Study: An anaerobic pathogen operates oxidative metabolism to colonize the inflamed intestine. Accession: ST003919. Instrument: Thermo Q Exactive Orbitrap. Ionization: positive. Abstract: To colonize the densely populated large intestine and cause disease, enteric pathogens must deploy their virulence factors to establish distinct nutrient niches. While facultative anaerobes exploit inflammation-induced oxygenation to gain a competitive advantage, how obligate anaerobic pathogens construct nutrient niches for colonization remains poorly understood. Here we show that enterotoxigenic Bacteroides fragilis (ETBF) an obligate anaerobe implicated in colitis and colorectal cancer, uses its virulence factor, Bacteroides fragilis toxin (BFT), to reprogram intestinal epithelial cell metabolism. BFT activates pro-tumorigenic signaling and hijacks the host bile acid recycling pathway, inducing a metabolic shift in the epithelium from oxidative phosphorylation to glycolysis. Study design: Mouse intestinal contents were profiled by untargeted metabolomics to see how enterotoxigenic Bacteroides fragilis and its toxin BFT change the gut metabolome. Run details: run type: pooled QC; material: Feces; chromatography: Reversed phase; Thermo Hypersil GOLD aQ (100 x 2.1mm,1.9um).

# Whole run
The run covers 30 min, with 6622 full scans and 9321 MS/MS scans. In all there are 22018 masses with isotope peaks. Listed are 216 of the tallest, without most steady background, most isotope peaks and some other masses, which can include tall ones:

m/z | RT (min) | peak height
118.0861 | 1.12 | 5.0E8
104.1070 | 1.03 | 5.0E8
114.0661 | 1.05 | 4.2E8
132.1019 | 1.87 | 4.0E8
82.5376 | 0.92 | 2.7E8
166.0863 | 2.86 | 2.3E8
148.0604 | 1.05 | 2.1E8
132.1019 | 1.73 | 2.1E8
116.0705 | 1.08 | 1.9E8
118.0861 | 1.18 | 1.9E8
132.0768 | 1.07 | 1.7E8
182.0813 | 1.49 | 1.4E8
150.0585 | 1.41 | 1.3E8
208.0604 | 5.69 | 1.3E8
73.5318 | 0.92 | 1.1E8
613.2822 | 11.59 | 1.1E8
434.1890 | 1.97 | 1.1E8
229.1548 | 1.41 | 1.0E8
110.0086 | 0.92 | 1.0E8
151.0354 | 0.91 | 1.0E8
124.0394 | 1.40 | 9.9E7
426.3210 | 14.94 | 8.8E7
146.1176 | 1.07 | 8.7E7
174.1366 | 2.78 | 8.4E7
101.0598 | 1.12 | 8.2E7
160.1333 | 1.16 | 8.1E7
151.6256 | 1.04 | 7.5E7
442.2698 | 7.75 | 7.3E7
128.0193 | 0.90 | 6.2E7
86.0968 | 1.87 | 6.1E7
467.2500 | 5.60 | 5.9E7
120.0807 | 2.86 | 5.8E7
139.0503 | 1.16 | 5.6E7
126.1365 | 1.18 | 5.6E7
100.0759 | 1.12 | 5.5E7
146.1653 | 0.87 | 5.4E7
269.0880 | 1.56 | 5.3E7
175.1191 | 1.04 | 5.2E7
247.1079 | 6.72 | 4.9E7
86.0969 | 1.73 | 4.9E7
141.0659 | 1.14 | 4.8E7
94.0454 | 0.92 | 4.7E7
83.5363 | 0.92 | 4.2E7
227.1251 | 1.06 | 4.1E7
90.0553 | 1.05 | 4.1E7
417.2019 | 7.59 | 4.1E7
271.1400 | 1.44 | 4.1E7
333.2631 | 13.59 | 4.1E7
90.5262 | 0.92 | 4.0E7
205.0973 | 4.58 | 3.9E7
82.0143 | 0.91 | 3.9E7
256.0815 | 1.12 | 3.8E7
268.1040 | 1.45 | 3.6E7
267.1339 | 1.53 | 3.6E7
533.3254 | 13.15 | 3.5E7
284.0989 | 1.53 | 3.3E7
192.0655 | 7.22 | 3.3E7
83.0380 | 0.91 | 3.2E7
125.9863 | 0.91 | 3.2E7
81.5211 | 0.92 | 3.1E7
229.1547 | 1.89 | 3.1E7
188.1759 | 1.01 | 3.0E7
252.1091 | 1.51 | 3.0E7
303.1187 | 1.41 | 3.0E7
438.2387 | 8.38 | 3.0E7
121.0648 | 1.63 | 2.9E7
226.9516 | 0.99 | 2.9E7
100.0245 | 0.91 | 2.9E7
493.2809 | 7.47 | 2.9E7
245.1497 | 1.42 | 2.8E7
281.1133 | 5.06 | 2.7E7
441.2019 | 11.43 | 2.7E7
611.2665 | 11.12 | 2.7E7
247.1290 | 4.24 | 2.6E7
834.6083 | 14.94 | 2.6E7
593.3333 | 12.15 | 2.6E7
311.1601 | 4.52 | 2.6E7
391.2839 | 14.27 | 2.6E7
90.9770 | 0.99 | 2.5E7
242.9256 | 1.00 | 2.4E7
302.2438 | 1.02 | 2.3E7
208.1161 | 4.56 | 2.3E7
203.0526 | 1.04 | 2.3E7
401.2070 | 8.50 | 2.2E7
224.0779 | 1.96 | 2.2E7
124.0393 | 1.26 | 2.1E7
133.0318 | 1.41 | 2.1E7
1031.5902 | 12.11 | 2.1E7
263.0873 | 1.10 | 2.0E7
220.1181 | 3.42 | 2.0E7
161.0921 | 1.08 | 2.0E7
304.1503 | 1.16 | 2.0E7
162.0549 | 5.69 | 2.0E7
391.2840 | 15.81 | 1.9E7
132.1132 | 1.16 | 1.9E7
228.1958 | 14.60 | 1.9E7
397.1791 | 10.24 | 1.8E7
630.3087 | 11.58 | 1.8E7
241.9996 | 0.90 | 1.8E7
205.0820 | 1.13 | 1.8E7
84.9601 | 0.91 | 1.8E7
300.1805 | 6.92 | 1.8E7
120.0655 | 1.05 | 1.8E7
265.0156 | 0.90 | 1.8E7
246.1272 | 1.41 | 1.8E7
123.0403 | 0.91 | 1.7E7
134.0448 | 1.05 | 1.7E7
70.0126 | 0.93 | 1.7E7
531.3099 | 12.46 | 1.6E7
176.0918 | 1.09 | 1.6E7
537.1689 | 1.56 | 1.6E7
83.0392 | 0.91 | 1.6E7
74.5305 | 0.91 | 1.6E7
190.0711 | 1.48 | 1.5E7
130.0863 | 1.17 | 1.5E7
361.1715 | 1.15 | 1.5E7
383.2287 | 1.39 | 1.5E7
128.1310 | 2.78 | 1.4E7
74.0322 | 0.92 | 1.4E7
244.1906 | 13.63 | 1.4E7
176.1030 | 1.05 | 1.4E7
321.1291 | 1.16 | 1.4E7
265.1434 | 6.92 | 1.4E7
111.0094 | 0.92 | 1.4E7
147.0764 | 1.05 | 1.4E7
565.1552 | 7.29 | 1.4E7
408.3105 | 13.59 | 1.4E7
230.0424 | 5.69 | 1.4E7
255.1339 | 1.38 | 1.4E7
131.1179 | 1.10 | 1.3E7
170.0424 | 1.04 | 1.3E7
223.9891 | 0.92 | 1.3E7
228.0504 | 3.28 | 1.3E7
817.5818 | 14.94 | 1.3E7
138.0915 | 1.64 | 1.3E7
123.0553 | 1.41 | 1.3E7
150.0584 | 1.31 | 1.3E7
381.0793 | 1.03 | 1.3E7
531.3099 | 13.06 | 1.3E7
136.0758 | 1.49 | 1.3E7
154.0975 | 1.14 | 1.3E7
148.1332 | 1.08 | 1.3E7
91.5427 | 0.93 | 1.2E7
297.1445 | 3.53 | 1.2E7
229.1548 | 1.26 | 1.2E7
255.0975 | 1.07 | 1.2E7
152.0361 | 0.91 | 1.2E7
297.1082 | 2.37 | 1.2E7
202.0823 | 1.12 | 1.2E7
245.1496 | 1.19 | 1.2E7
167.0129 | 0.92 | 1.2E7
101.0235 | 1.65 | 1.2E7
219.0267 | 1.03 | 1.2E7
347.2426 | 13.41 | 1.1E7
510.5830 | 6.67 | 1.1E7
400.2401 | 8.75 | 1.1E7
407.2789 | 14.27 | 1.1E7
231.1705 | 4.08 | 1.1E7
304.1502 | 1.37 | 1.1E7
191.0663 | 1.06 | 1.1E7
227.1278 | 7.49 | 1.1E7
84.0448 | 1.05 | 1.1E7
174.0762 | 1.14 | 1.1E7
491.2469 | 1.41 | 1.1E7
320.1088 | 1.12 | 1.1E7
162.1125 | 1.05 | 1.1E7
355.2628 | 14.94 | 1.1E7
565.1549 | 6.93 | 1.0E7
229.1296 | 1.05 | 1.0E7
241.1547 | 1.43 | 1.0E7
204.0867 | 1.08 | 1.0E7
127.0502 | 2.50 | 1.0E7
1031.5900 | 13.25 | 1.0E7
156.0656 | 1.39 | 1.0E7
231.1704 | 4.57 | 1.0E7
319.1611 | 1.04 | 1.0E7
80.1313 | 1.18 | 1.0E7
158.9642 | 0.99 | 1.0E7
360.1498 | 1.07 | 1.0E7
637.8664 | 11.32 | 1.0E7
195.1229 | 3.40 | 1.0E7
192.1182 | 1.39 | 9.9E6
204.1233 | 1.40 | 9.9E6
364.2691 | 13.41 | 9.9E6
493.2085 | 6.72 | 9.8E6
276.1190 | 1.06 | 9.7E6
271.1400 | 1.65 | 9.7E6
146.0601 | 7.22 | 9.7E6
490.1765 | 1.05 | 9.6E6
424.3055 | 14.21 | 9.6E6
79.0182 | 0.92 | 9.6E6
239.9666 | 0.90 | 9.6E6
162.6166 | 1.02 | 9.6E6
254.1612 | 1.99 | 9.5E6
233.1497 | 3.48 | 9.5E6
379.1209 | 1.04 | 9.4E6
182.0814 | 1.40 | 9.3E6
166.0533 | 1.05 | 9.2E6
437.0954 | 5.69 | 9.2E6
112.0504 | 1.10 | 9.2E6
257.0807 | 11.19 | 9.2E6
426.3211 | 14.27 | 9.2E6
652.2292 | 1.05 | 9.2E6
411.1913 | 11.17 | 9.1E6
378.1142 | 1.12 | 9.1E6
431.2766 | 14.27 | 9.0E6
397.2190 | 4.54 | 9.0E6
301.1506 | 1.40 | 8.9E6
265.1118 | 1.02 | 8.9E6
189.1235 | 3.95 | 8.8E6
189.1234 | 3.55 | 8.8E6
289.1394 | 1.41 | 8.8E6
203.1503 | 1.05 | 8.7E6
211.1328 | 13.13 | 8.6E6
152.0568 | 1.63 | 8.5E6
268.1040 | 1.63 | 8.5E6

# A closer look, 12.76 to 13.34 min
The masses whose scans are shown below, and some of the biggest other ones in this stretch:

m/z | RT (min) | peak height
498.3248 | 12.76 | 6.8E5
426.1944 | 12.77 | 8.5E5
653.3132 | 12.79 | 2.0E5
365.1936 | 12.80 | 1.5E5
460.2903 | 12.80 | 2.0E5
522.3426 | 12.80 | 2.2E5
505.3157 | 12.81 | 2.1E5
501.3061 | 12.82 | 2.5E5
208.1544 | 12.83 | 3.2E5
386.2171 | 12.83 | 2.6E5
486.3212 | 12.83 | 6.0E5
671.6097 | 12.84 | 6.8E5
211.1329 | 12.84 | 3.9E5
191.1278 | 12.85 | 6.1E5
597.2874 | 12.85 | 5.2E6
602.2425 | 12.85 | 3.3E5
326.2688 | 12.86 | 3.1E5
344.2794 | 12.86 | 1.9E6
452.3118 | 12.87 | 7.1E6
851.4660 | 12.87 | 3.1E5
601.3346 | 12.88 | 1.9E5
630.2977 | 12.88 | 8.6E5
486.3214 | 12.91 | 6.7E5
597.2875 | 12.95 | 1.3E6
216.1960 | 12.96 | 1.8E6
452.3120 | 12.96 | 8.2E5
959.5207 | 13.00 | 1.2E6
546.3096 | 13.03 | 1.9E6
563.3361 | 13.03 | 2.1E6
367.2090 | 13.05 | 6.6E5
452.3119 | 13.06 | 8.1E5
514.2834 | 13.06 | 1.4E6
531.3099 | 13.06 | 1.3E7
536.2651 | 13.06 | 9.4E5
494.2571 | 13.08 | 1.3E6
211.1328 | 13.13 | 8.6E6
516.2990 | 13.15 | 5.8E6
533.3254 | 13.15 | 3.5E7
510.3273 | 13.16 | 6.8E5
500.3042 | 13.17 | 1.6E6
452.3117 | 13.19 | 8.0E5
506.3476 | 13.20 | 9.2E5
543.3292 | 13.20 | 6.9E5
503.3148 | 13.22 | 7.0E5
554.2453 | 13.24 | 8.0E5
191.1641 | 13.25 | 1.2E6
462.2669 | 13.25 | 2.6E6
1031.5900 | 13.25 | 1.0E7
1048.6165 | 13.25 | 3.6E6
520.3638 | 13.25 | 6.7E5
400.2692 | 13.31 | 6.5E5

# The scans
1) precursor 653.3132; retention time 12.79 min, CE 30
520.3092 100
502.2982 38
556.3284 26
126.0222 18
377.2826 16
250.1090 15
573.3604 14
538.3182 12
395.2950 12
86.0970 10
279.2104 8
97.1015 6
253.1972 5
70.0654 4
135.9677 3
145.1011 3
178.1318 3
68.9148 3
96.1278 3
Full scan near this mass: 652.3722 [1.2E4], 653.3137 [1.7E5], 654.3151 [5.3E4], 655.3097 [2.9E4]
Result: Low-mass fragments fit 97.1015 C7H13+, 86.0970 C5H12N+. Formula: undetermined. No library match.

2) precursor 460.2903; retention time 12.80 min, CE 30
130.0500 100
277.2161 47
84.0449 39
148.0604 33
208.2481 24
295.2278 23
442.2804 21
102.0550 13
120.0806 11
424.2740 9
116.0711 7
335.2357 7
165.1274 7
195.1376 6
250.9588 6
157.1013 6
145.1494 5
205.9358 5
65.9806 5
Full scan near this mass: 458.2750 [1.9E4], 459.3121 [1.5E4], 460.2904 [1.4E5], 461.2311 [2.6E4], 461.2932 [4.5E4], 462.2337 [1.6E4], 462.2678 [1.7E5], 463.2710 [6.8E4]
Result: Ion C23H42NO8+, likely [M+H]+ of C23H41NO8; structure open. Confidence 0.87. Class: Carboxylic acids and derivatives.
Fragment ions:
- 84.0449 C4H6NO+
- 102.0550 C4H8NO2+
- 116.0711 C5H10NO2+
- 120.0806 C8H10N+
- 130.0500 C5H8NO3+
- 148.0604 C5H10NO4+
- 157.1013 C12H13+
- 165.1274 C11H17O+
- 195.1376 C12H19O2+
- 277.2161 C18H29O2+
- 295.2278 C18H31O3+
- 442.2804 C23H40NO7+
Ranked candidates for C23H41NO8 [M+H]+:
- O=C(O)CCCCCCCC(O)CCCCCCCCC(=O)NC(CCC(=O)O)C(=O)O (in silico) 0.13
- CCCCCCCCC1OOC(CCCCCCCC(=O)NC(CCC(=O)O)C(=O)O)O1 (in silico) 0.03
- not listed 0.84

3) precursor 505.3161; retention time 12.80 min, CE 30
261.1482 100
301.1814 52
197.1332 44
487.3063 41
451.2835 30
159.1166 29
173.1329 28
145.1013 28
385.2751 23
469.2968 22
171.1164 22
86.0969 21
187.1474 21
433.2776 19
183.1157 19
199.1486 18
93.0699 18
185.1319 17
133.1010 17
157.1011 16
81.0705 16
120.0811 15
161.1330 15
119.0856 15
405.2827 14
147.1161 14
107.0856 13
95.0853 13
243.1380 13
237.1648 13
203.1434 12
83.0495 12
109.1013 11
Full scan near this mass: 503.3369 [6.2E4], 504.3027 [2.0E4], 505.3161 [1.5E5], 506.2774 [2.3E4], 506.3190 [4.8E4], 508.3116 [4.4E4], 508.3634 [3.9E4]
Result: Neutral losses: H2O to 487.3063, 3 H2O to 451.2835. Low-mass fragments fit 173.1329 C13H17+, 171.1164 C13H15+, 161.1330 C12H17+, 159.1166 C12H15+, 157.1011 C12H13+, 145.1013 C11H13+, 133.1010 C10H13+, 120.0811 C8H10N+, 119.0856 C9H11+, 109.1013 C8H13+, 107.0856 C8H11+, 95.0853 C7H11+, 93.0699 C7H9+, 86.0969 C5H12N+, 83.0495 C5H7O+, 81.0705 C6H9+. Formula: undetermined. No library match.

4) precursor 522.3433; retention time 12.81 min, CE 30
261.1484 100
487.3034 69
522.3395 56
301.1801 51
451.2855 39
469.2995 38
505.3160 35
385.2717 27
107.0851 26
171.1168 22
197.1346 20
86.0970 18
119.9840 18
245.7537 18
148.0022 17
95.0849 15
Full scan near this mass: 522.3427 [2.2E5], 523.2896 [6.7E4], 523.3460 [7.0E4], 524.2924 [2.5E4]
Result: Neutral losses: NH3 to 505.3160. Low-mass fragments fit 171.1168 C13H15+, 107.0851 C8H11+, 86.0970 C5H12N+. Formula: undetermined. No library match.

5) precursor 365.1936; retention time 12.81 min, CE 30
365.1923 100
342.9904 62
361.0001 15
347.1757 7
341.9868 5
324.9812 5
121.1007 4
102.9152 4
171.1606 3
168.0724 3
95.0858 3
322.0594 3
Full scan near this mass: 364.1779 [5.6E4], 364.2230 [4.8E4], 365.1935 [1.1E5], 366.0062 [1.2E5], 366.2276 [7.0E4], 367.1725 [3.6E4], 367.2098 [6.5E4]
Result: Low-mass fragments fit 171.1606 C8H19N4+, 95.0858 C7H11+. Formula: undetermined. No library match.

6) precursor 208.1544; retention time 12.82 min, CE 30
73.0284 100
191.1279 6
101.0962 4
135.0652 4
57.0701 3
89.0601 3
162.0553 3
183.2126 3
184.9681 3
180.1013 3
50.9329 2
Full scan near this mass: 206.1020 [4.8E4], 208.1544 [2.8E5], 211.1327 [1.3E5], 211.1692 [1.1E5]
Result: Tentatively 2-(2-butoxyethoxy)ethyl formate, CCCCOCCOCCOC=O (C9H18O4, [M+NH4]+). Confidence 0.68. Class: Carboxylic acids and derivatives.
Fragment ions:
- 73.0284 C3H5O2+
- 191.1279 C9H19O4+
Ranked candidates for C9H18O4 [M+NH4]+:
- 2-(2-butoxyethoxy)ethyl formate, CCCCOCCOCCOC=O 0.68
- not listed 0.32

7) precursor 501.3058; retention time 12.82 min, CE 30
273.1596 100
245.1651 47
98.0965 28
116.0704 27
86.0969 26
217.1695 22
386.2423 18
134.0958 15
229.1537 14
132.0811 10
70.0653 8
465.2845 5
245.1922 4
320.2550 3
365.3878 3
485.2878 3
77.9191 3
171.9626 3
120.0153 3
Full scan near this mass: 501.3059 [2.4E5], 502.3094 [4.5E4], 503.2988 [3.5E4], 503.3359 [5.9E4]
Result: Low-mass fragments fit 132.0811 C9H10N+, 116.0704 C5H10NO2+, 98.0965 C6H12N+, 86.0969 C5H12N+, 70.0653 C4H8N+. Formula: undetermined. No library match.

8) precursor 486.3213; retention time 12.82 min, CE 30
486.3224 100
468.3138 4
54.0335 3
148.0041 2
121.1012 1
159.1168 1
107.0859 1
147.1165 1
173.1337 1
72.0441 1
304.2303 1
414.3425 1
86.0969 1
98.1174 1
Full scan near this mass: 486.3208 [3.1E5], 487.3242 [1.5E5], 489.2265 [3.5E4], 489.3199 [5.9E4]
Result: Ion C29H44NO5+, likely [M+H]+ of C29H43NO5; structure open. This scan alone may not settle the call. Confidence 0.70.
Fragment ions:
- 54.0335 C3H4N+
- 72.0441 C3H6NO+
- 86.0969 C5H12N+
- 107.0859 C8H11+
- 121.1012 C9H13+
- 147.1165 C11H15+
- 159.1168 C12H15+
- 486.3224 precursor
Ranked candidates for C29H43NO5 [M+H]+:
- CC1CC(=O)C2CC(O)C3C(C)(CC45OC(=O)CC3(C)C4(C)CCC34CC(C)CC(CN35)O4)C2C1 0.21
- Delaminomycin C, CCC(O)C(C)C=CC=CC(O)CC1C=CC2CC(C)CC(C)C2C1(C)C(O)=C1C(=O)CNC1=O 0.03
- not listed 0.76

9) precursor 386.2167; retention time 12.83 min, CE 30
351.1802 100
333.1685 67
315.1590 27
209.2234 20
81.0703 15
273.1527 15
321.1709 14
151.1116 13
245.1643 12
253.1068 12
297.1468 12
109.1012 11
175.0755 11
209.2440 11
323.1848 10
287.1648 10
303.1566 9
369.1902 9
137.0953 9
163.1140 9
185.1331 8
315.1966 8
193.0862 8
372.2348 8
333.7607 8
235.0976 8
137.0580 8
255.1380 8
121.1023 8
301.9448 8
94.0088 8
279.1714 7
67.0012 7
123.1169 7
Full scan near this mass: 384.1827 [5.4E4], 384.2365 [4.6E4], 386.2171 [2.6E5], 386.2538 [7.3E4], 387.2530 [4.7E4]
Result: Best ion formula, uncertain: C19H32NO7+. Confidence 0.59.
Fragment ions:
- 81.0703 C6H9+
- 109.1012 C8H13+
- 123.1169 C9H15+
- 137.0953 C9H13O+
- 151.1116 C10H15O+
- 175.0755 C11H11O2+
- 185.1331 C14H17+
- 193.0862 C11H13O3+
- 253.1068 C13H17O5+
- 255.1380 C17H19O2+
- 287.1648 C18H23O3+
- 315.1590 C19H23O4+
- 321.1709 C18H25O5+
- 323.1848 C18H27O5+
- 351.1802 C19H27O6+
- 369.1902 C19H29O7+

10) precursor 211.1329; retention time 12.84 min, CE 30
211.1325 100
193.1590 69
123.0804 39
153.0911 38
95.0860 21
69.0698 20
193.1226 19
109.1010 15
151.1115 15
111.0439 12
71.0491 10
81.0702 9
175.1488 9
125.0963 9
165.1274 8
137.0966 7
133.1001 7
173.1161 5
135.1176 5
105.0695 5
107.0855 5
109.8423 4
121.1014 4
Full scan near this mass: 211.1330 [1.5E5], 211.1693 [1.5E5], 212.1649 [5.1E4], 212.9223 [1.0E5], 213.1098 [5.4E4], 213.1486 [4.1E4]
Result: Ion C12H19O3+, likely [M+H]+ of C12H18O3; structure open. Confidence 0.77.
Fragment ions:
- 69.0698 C5H9+
- 71.0491 C4H7O+
- 81.0702 C6H9+
- 95.0860 C7H11+
- 105.0695 C8H9+
- 107.0855 C8H11+
- 109.1010 C8H13+
- 111.0439 C6H7O2+
- 121.1014 C9H13+
- 123.0804 C8H11O+
- 125.0963 C8H13O+
- 135.1176 C10H15+
- 137.0966 C9H13O+
- 151.1115 C10H15O+
- 153.0911 C9H13O2+
- 165.1274 C11H17O+
- 193.1226 C12H17O2+
- 211.1325 precursor

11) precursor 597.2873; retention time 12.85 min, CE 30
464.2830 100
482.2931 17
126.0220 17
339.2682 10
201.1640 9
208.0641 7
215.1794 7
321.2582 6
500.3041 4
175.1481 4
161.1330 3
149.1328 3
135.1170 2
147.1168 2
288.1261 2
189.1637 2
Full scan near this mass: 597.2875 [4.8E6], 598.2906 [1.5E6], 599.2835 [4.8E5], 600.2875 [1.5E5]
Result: Composition C26H49N2O9S2+; not identified further.

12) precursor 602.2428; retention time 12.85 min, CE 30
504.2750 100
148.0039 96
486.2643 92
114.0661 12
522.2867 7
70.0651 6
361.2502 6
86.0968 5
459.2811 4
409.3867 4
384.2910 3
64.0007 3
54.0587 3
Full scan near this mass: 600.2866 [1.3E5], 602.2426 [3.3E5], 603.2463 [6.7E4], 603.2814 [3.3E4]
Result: Likely taurodeoxycholic acid 3-sulfate, CC(CCC(=O)NCCS(=O)(=O)O)C1CCC2C3CCC4CC(OS(=O)(=O)O)CCC4(C)C3CC(O)C12C or a close isomer (C26H45NO9S2, [M+Na]+). Confidence 0.77. Class: Steroids and steroid derivatives.
Fragment ions:
- 70.0651 C4H8N+
- 86.0968 C5H12N+
- 486.2643 C25H42O7S+•
- 504.2750 C26H43NNaO5S+
- 522.2867 C26H45NNaO6S+

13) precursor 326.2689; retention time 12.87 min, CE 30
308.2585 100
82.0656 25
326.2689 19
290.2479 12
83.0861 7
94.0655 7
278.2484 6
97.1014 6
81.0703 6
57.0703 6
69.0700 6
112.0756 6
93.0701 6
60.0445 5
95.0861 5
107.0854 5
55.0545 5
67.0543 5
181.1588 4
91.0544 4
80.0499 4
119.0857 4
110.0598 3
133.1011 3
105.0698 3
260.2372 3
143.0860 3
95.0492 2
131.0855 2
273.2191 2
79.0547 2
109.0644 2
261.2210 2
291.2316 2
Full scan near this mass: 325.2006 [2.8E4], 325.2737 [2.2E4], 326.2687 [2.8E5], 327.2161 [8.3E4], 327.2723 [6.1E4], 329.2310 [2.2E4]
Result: A weak lead: SPB 19:3;O3, C19H35NO3, [M+H]+. Confidence 0.74.
Fragment ions:
- 55.0545 C4H7+
- 57.0703 C4H9+
- 60.0445 C2H6NO+
- 67.0543 C5H7+
- 69.0700 C5H9+
- 81.0703 C6H9+
- 82.0656 C5H8N+
- 83.0861 C6H11+
- 91.0544 C7H7+
- 93.0701 C7H9+
- 94.0655 C6H8N+
- 95.0861 C7H11+
- 97.1014 C7H13+
- 107.0854 C8H11+
- 112.0756 C6H10NO+
- 181.1588 C12H21O+
- 278.2484 C18H32NO+
- 290.2479 C19H32NO+
- 308.2585 C19H34NO2+
- 326.2689 precursor

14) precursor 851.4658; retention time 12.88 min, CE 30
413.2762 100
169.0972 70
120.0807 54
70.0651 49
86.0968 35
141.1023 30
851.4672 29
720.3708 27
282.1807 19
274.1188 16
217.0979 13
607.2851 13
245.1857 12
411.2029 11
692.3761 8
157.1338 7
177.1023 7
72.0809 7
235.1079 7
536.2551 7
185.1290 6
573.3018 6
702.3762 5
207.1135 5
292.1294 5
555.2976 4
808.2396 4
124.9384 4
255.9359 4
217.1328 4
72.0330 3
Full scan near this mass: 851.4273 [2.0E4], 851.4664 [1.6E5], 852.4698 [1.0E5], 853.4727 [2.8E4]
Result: Ion C43H63N8O10+, likely [M+H]+ of C43H62N8O10; structure open. Confidence 0.85.
Fragment ions:
- 70.0651 C4H8N+
- 72.0809 C4H10N+
- 86.0968 C5H12N+
- 120.0807 C8H10N+
- 141.1023 C7H13N2O+
- 157.1338 C8H17N2O+
- 169.0972 C8H13N2O2+
- 177.1023 C10H13N2O+
- 185.1290 C9H17N2O2+
- 207.1135 C11H15N2O2+
- 217.0979 C12H13N2O2+
- 235.1079 C12H15N2O3+
- 245.1857 C12H25N2O3+
- 274.1188 C14H16N3O3+
- 282.1807 C14H24N3O3+
- 292.1294 C14H18N3O4+
- 555.2976 C33H39N4O4+
- 573.3018 C28H41N6O7+
- 692.3761 C36H50N7O7+
- 720.3708 C37H50N7O8+
- 851.4672 precursor
Ranked candidates for C43H62N8O10 [M+H]+:
- CC(C)CC(NC(=O)C(CC(C)C)NC(=O)C(C)NC(=O)C1CCCN1C(=O)C(Cc1ccccc1)NC(=O)CNC(=O)C(CO)NC(=O)C(N)Cc1ccccc1)C(=O)O (in silico) 0.10
- not listed 0.90

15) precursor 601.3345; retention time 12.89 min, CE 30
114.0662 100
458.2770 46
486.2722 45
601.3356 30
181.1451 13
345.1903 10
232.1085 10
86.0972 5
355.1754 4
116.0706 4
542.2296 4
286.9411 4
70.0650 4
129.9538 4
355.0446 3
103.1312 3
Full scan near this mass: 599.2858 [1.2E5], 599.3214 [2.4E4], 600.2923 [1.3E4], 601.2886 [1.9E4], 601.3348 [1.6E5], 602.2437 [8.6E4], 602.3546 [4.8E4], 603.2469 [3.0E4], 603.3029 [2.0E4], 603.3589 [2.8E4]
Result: Low-mass fragments fit 114.0662 C4H8N3O+. Candidate ion formulas, none certain: C30H45N6O7+ 0.18. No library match.

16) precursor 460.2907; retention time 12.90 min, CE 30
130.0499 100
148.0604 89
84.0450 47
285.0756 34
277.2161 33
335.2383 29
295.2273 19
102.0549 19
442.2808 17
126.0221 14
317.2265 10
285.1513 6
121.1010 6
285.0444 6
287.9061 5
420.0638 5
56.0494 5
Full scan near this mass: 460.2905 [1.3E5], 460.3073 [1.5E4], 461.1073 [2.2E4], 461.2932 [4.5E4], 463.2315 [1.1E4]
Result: Ion C23H42NO8+, likely [M+H]+ of C23H41NO8; structure open. Confidence 0.88. Class: Carboxylic acids and derivatives.
Fragment ions:
- 56.0494 C3H6N+
- 84.0450 C4H6NO+
- 102.0549 C4H8NO2+
- 121.1010 C9H13+
- 130.0499 C5H8NO3+
- 148.0604 C5H10NO4+
- 277.2161 C18H29O2+
- 295.2273 C18H31O3+
- 442.2808 C23H40NO7+
Ranked candidates for C23H41NO8 [M+H]+:
- O=C(O)CCCCCCCC(O)CCCCCCCCC(=O)NC(CCC(=O)O)C(=O)O (in silico) 0.13
- CCCCCCCCC1OOC(CCCCCCCC(=O)NC(CCC(=O)O)C(=O)O)O1 (in silico) 0.03
- not listed 0.84

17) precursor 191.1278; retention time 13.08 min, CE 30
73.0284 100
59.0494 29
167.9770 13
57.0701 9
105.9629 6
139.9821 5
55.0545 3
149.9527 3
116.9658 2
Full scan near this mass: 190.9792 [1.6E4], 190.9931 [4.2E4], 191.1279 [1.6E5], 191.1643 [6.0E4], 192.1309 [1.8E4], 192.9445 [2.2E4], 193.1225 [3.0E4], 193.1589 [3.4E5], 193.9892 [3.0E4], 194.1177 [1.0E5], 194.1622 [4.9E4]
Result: This mass peaks at the same time as that of scan 6, and the two masses fit one molecule, C9H18O4, as [M+NH4]+ there and [M+H]+ here. The ion is then C9H19O4+.
Fragment ions:
- 57.0701 C4H9+
- 59.0494 C3H7O+
- 73.0284 C3H5O2+
Ranked candidates for C9H18O4 [M+H]+:
- 2-(2-butoxyethoxy)ethyl formate, CCCCOCCOCCOC=O 0.13
- not listed 0.87

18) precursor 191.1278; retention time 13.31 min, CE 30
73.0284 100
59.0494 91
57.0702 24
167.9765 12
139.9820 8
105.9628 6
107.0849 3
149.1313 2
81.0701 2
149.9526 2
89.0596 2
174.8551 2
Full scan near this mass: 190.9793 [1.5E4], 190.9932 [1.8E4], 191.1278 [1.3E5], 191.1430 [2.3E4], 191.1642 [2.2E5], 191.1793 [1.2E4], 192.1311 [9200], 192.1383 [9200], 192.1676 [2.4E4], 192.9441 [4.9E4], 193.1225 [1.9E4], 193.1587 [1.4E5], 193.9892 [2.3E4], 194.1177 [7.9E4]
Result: This mass peaks at the same time as that of scan 6, and the two masses fit one molecule, C9H18O4, as [M+NH4]+ there and [M+H]+ here. So this ion is probably C9H19O4+.
Fragment ions:
- 57.0702 C4H9+
- 59.0494 C3H7O+
- 73.0284 C3H5O2+
Ranked candidates for C9H18O4 [M+H]+:
- 2-(2-butoxyethoxy)ethyl formate, CCCCOCCOCCOC=O 0.13
- not listed 0.87

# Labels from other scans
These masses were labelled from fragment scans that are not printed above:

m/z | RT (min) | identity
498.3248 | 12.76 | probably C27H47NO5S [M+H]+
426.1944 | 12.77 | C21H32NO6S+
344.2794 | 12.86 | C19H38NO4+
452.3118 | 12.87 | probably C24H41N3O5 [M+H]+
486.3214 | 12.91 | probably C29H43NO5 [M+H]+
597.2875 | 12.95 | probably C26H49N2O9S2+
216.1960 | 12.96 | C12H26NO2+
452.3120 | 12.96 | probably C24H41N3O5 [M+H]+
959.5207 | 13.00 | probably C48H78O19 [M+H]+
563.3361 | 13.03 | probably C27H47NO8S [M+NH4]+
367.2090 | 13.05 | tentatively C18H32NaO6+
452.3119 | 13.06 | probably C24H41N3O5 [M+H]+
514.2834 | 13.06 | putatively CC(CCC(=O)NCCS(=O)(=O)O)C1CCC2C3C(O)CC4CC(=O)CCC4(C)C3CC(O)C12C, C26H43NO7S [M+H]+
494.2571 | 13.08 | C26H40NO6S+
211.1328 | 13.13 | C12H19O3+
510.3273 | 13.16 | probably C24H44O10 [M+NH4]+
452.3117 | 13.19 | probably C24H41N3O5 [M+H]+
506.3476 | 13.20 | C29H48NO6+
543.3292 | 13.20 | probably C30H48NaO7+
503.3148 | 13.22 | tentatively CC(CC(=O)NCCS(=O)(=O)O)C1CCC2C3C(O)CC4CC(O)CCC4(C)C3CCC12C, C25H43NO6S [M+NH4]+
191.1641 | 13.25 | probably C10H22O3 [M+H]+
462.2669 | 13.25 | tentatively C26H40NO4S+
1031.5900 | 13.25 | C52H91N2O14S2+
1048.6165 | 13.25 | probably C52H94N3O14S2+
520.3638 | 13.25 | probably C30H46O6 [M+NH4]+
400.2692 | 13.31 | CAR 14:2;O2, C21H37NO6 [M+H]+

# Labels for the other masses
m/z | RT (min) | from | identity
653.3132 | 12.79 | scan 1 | unlabelled
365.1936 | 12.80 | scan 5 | unlabelled
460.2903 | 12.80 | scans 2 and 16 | probably C23H41NO8 [M+H]+
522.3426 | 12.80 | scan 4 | unlabelled
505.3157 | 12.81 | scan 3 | unlabelled
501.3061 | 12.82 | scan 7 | unlabelled
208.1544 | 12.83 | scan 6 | tentatively 2-(2-butoxyethoxy)ethyl formate, C9H18O4 [M+NH4]+
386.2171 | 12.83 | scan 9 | tentatively C19H32NO7+
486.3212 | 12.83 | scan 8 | probably C29H43NO5 [M+H]+
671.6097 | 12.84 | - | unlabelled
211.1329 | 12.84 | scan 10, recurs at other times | probably C12H18O3 [M+H]+ (perhaps background, or a peak's tail)
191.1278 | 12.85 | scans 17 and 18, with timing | probably [M+H]+ of the molecule that gives 208.1544 (tentatively 2-(2-butoxyethoxy)ethyl formate)
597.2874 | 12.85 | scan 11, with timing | probably [M+NH4]+ of the molecule that gives 602.2425 (likely taurodeoxycholic acid 3-sulfate or an isomer)
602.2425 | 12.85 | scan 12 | likely taurodeoxycholic acid 3-sulfate or an isomer, C26H45NO9S2 [M+Na]+
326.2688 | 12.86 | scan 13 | tentatively SPB 19:3;O3, C19H35NO3 [M+H]+
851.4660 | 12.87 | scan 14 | probably C43H62N8O10 [M+H]+
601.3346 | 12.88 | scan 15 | unlabelled
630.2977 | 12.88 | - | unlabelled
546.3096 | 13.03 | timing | probably [M+H]+ of the molecule that gives 563.3361 (C27H47NO8S)
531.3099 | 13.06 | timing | probably [M+NH4]+ of the molecule that gives 514.2834 (C26H43NO7S)
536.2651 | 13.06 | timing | probably [M+Na]+ of the molecule that gives 514.2834 (C26H43NO7S)
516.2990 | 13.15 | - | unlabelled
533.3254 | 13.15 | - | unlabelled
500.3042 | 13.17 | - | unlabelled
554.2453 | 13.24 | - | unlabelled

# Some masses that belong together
- At 12.83 min, 2 masses probably come from one molecule, tentatively 2-(2-butoxyethoxy)ethyl formate (C9H18O4): 208.1544 [M+NH4]+ and 191.1278 [M+H]+.
- At 12.85 min, 2 masses probably come from one molecule, likely taurodeoxycholic acid 3-sulfate or an isomer (C26H45NO9S2): 602.2425 [M+Na]+ and 597.2874 [M+NH4]+.
- At 13.03 min, 2 masses probably come from one molecule, C27H47NO8S: 563.3361 [M+NH4]+ and 546.3096 [M+H]+.
- At 13.06 min, 3 masses probably come from one molecule, putatively CC(CCC(=O)NCCS(=O)(=O)O)C1CCC2C3C(O)CC4CC(=O)CCC4(C)C3CC(O)C12C (C26H43NO7S): 514.2834 [M+H]+, 536.2651 [M+Na]+ and 531.3099 [M+NH4]+.